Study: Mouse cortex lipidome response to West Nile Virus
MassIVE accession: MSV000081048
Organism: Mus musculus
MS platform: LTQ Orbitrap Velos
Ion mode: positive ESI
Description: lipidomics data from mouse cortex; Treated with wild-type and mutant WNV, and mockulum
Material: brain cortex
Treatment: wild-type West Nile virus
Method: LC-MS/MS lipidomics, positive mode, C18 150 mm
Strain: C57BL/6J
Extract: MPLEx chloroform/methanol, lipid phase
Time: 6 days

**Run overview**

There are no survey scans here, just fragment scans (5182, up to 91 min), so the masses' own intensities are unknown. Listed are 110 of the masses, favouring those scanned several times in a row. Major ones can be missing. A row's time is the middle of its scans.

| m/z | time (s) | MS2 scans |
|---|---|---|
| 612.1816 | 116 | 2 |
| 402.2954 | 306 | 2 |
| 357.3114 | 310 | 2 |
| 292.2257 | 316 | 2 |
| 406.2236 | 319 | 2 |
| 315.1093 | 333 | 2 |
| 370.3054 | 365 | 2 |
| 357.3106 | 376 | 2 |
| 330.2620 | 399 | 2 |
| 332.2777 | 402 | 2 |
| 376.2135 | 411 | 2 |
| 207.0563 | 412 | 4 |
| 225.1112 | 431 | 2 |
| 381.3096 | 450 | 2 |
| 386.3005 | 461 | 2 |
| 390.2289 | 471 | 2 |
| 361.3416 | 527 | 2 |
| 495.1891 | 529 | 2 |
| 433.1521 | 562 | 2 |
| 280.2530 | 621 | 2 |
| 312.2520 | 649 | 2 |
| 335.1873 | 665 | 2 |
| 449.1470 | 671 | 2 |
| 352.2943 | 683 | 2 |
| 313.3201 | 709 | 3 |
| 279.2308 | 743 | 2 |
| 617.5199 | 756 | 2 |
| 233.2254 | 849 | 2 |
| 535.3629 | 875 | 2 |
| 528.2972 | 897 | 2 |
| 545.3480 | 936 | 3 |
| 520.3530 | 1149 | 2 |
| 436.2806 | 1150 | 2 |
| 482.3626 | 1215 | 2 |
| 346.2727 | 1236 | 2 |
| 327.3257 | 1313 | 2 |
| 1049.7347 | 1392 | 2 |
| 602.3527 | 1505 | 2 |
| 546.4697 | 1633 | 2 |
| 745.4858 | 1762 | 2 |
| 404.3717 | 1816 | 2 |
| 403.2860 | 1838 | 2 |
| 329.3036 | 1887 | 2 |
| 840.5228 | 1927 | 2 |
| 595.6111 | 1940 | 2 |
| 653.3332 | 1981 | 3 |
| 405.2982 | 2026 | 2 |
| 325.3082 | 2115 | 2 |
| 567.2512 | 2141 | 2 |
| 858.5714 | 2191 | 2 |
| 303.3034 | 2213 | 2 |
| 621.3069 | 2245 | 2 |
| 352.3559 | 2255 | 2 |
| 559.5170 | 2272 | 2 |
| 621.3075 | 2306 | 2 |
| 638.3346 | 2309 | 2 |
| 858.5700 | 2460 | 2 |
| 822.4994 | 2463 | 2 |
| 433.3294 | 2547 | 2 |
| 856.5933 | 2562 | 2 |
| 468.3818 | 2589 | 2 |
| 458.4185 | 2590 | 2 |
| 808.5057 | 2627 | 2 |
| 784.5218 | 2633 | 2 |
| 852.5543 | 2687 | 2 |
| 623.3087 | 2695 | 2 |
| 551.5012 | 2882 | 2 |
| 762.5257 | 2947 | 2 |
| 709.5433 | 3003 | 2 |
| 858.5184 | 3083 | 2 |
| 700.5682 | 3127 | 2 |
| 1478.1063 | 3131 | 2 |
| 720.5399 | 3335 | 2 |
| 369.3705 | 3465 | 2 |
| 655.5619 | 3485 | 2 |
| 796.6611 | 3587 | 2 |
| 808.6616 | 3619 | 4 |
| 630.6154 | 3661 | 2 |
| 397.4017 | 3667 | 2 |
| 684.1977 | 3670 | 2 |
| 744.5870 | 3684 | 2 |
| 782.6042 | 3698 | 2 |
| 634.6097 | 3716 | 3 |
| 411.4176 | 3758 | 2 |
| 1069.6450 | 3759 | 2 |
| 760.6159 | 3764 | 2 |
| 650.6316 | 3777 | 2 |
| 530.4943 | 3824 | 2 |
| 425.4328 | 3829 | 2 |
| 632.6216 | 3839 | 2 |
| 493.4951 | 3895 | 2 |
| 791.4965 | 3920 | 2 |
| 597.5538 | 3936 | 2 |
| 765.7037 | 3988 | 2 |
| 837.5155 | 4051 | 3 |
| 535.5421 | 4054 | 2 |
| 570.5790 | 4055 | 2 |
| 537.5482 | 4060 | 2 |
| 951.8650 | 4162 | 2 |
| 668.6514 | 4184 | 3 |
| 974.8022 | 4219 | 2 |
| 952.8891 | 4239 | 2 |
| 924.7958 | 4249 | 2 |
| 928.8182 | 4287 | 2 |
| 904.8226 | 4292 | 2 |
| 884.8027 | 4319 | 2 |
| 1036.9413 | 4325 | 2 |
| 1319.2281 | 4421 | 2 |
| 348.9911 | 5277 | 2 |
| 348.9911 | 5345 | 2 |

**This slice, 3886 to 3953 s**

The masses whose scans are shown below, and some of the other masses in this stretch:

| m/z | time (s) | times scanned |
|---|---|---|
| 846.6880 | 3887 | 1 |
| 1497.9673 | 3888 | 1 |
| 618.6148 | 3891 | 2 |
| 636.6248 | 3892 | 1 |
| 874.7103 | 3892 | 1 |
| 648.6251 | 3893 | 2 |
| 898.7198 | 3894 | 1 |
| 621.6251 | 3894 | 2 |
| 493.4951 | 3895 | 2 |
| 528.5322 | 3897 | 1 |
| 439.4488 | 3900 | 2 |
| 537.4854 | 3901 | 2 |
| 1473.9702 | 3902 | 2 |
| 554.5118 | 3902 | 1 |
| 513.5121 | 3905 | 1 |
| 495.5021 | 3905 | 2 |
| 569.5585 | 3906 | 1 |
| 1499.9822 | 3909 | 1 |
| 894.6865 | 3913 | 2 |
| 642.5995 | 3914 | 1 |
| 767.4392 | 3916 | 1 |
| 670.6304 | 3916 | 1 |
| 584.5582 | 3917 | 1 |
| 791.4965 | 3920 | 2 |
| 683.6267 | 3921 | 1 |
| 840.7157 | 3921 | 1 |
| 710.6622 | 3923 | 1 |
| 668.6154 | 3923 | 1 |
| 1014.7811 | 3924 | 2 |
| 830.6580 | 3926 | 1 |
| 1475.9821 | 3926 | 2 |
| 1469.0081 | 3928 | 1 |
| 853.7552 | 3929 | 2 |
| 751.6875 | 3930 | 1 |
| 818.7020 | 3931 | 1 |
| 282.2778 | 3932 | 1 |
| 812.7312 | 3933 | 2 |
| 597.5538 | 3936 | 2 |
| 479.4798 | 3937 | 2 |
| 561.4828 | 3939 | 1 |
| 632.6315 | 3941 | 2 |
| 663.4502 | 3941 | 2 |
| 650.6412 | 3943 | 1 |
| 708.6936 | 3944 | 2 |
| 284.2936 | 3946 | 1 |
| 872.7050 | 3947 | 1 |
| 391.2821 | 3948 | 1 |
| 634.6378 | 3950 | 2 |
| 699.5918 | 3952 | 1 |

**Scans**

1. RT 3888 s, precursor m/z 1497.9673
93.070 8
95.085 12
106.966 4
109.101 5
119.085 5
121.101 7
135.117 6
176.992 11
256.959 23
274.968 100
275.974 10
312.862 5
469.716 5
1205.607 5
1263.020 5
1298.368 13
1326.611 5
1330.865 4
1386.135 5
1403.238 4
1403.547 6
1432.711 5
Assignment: Small ions: 135.117 C10H15+, 121.101 C9H13+, 119.085 C9H11+, 109.101 C8H13+, 95.085 C7H11+, 93.070 C7H9+. No formula scored well. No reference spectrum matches.

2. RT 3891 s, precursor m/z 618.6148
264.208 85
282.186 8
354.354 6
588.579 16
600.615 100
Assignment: Ion formula C41H80NO2+; adduct and structure open. A better scan would help confirm this.

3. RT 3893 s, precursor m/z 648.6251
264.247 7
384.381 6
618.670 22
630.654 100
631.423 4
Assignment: Likely inorganic or metal-containing ion. Confidence 0.80.

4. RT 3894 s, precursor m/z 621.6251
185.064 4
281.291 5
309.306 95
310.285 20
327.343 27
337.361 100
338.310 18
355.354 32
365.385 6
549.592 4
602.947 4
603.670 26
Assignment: Ion formula C40H81N2O2+; adduct and structure open. A better scan would help confirm this.

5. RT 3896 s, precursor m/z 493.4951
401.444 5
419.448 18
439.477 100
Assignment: Tentative composition C33H65O2+. Another ion of the same compound would help confirm this. Some main peaks are unassigned, so the spectrum may be mixed.

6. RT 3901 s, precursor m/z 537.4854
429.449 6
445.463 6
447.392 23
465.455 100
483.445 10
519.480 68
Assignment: Ion formula C34H65O4+; adduct and structure open. A better scan would help confirm this. Some main peaks are unassigned, so the spectrum may be mixed.

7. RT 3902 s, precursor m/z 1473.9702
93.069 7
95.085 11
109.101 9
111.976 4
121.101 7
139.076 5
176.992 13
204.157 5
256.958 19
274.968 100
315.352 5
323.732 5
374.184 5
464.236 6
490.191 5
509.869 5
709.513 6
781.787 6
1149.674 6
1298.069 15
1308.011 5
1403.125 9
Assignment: Tentative composition C81H144NaO17P2+. Confidence 0.52.
Peaks:
274.968: C3H10NaO9P2+
256.958: C3H8NaO8P2+
176.992: C3H7NaO5P+
139.076: C8H11O2+
121.101: C9H13+
109.101: C8H13+
95.085: C7H11+
93.069: C7H9+

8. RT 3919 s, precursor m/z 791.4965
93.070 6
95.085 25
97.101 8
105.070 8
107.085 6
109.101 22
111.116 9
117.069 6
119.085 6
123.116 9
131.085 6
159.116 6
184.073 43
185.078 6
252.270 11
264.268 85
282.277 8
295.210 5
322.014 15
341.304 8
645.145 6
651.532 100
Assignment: Small ions: 159.116 C12H15+, 131.085 C10H11+, 123.116 C9H15+, 119.085 C9H11+, 117.069 C9H9+, 111.116 C8H15+, 109.101 C8H13+, 107.085 C8H11+, 105.070 C8H9+, 97.101 C7H13+, 95.085 C7H11+, 93.070 C7H9+. No formula scored well. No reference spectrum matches.

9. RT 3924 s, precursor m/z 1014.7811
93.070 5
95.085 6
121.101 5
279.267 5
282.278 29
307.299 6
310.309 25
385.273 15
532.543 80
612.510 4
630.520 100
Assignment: Small ions: 95.085 C7H11+, 93.070 C7H9+. No formula scored well. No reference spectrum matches.

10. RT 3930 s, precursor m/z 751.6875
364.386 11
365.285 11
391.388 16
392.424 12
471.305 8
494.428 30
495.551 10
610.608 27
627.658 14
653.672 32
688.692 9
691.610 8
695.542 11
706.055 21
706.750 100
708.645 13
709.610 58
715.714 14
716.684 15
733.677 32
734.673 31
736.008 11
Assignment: Tentative composition C46H91N2O5+.

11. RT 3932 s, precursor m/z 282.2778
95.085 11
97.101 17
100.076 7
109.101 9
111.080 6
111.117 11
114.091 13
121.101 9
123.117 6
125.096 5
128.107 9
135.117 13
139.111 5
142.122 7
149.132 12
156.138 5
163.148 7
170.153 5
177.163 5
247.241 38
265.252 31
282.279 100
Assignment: Tentatively the lipid FA 18:1 amide (C18H35NO, [M+H]+). Confidence 0.51.
Peaks:
282.279: precursor
265.252: C18H33O+ (loss of NH3)
247.241: C18H31+ (loss of H2O + NH3)
170.153: C10H20NO+ (loss of C8H16)
156.138: C9H18NO+ (loss of C9H18)
149.132: C11H17+
142.122: C8H16NO+ (loss of C10H20)
139.111: C9H15O+ (loss of C9H21N)
135.117: C10H15+
128.107: C7H14NO+ (loss of C11H22)
125.096: C8H13O+ (loss of C10H23N)
123.117: C9H15+ (loss of C9H21NO)
121.101: C9H13+
114.091: C6H12NO+ (loss of C12H24)
111.117: C8H15+ (loss of C10H21NO)
111.080: C7H11O+ (loss of C11H25N)
109.101: C8H13+ (loss of C10H23NO)
100.076: C5H10NO+ (loss of C13H26)
97.101: C7H13+ (loss of C11H23NO)
95.085: C7H11+ (loss of C11H25NO)

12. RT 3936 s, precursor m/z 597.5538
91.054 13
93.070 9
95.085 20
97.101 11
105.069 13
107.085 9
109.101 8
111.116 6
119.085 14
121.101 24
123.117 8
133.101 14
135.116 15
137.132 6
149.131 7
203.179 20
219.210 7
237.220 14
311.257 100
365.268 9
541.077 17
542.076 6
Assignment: Small ions: 137.132 C10H17+, 135.116 C10H15+, 133.101 C10H13+, 123.117 C9H15+, 121.101 C9H13+, 119.085 C9H11+, 111.116 C8H15+, 109.101 C8H13+, 107.085 C8H11+, 105.069 C8H9+, 97.101 C7H13+, 95.085 C7H11+, 93.070 C7H9+, 91.054 C7H7+. No formula scored well. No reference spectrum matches.

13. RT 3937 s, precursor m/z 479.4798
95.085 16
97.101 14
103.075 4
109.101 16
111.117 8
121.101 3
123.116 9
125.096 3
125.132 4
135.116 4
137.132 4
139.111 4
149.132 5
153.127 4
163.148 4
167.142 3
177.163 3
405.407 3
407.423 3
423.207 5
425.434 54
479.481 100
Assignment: Tentative composition C32H63O2+. Confidence 0.58.
Peaks:
479.481: precursor
425.434: C28H57O2+ (loss of C4H6)
407.423: C28H55O+ (loss of C4H8O)
405.407: C28H53O+ (loss of C4H10O)
177.163: C13H21+
167.142: C11H19O+
163.148: C12H19+
153.127: C10H17O+
149.132: C11H17+
139.111: C9H15O+
137.132: C10H17+
135.116: C10H15+
125.132: C9H17+
125.096: C8H13O+
123.116: C9H15+
121.101: C9H13+
111.117: C8H15+
109.101: C8H13+
103.075: C5H11O2+
97.101: C7H13+
95.085: C7H11+

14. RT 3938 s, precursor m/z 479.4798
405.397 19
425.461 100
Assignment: Ion formula C32H63O2+; adduct and structure open. A better scan would help confirm this. Some main peaks are unassigned, so the spectrum may be mixed.

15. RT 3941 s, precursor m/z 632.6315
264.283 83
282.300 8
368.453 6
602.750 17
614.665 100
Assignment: Ion formula C42H82NO2+; adduct and structure open. A better scan would help confirm this. Some main peaks are unassigned, so the spectrum may be mixed.

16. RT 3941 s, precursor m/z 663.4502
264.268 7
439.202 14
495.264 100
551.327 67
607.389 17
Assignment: Likely Tris(2,4-di-tert-butylphenyl)phosphate, CC(C)(C)c1ccc(OP(=O)(Oc2ccc(C(C)(C)C)cc2C(C)(C)C)Oc2ccc(C(C)(C)C)cc2C(C)(C)C)c(C(C)(C)C)c1 (C42H63O4P, [M+H]+). Confidence 0.80. Likely class: Organic phosphoric acids and derivatives.
Peaks:
607.389: C38H56O4P+ (loss of C4H8)
551.327: C34H48O4P+ (loss of C8H16)
495.264: C30H40O4P+ (loss of C12H24)
439.202: C26H32O4P+
Candidates for C42H63O4P [M+H]+, with the chance of each:
0.80 Tris(2,4-di-tert-butylphenyl)phosphate, CC(C)(C)c1ccc(OP(=O)(Oc2ccc(C(C)(C)C)cc2C(C)(C)C)Oc2ccc(C(C)(C)C)cc2C(C)(C)C)c(C(C)(C)C)c1
0.04 tris(3,5-ditert-butylphenyl) phosphate, CC(C)(C)c1cc(OP(=O)(Oc2cc(C(C)(C)C)cc(C(C)(C)C)c2)Oc2cc(C(C)(C)C)cc(C(C)(C)C)c2)cc(C(C)(C)C)c1
0.16 none of these

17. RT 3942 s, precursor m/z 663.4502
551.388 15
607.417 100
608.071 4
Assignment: Ion formula C42H64O4P+; adduct and structure open. A better scan would help confirm this. Some main peaks are unassigned, so the spectrum may be mixed.

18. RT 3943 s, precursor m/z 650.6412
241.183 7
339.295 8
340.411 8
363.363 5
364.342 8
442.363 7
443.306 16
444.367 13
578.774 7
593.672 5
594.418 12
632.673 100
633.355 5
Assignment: Tentative composition C42H84NO3+.

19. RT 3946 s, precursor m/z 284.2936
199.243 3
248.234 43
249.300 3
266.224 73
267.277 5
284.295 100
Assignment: Tentative composition C18H38NO+.

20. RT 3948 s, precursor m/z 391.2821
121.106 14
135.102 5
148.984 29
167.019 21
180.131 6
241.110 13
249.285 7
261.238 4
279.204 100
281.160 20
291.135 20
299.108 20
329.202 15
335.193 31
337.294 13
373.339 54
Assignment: Tentative composition C24H39O4+. A better scan would help confirm this.

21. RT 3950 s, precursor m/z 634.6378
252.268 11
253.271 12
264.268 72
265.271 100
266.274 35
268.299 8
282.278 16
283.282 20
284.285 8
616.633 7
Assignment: Tentative composition C42H82NO2+. The selected precursor is its M+2 isotope peak.

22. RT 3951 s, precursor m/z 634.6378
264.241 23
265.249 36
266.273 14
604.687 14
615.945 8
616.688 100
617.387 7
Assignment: Likely inorganic or metal-containing ion. A better scan would help confirm this. Confidence 0.78.

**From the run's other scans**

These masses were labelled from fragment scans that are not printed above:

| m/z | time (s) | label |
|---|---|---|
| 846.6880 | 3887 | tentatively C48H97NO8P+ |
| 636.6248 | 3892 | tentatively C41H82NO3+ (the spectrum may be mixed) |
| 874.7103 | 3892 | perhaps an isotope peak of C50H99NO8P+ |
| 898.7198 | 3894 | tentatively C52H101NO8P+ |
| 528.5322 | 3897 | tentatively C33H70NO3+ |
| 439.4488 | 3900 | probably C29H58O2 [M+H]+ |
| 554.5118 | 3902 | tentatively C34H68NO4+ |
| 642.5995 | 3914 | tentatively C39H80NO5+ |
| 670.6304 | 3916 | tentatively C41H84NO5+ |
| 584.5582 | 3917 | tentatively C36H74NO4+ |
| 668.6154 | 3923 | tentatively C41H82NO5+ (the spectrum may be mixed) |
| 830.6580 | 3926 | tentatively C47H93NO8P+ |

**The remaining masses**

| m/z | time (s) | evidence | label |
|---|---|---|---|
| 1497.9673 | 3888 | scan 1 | unknown |
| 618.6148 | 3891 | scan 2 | probably C41H80NO2+ |
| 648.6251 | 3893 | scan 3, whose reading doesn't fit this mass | unknown |
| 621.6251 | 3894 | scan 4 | probably C40H81N2O2+ |
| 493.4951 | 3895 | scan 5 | tentatively C33H65O2+ (the spectrum may be mixed) |
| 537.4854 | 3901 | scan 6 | probably C34H65O4+ (the spectrum may be mixed) |
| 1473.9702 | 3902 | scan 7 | tentatively C81H144NaO17P2+ |
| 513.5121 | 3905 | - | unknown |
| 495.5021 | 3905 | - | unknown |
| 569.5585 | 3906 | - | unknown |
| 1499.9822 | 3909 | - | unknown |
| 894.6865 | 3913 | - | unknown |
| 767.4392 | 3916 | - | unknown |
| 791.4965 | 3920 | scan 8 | unknown |
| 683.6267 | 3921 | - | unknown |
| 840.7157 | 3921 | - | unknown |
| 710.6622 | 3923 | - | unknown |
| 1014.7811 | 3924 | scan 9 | unknown |
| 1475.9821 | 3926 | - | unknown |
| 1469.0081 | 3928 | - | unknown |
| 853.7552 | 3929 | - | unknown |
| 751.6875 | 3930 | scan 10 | tentatively C46H91N2O5+ |
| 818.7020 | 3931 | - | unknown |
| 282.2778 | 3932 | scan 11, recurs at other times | tentatively FA 18:1 amide, C18H35NO [M+H]+, usually a lab contaminant (perhaps background, or a peak's tail) |
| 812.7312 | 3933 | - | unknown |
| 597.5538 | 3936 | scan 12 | unknown |
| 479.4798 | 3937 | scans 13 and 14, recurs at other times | tentatively C32H63O2+ (perhaps background, or a peak's tail) |
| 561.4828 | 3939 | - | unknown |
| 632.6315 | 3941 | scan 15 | probably C42H82NO2+ (the spectrum may be mixed) |
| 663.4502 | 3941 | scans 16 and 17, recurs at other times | likely Tris(2,4-di-tert-butylphenyl)phosphate, C42H63O4P [M+H]+, usually a lab contaminant (perhaps background, or a peak's tail) |
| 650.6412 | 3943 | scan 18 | tentatively C42H84NO3+ |
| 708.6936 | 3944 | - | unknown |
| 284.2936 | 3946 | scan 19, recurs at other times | tentatively C18H38NO+ (perhaps background, or a peak's tail) |
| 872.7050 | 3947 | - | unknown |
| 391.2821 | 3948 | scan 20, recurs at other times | tentatively C24H39O4+ (perhaps background, or a peak's tail) |
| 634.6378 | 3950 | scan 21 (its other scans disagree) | perhaps an isotope peak of C42H82NO2+ |
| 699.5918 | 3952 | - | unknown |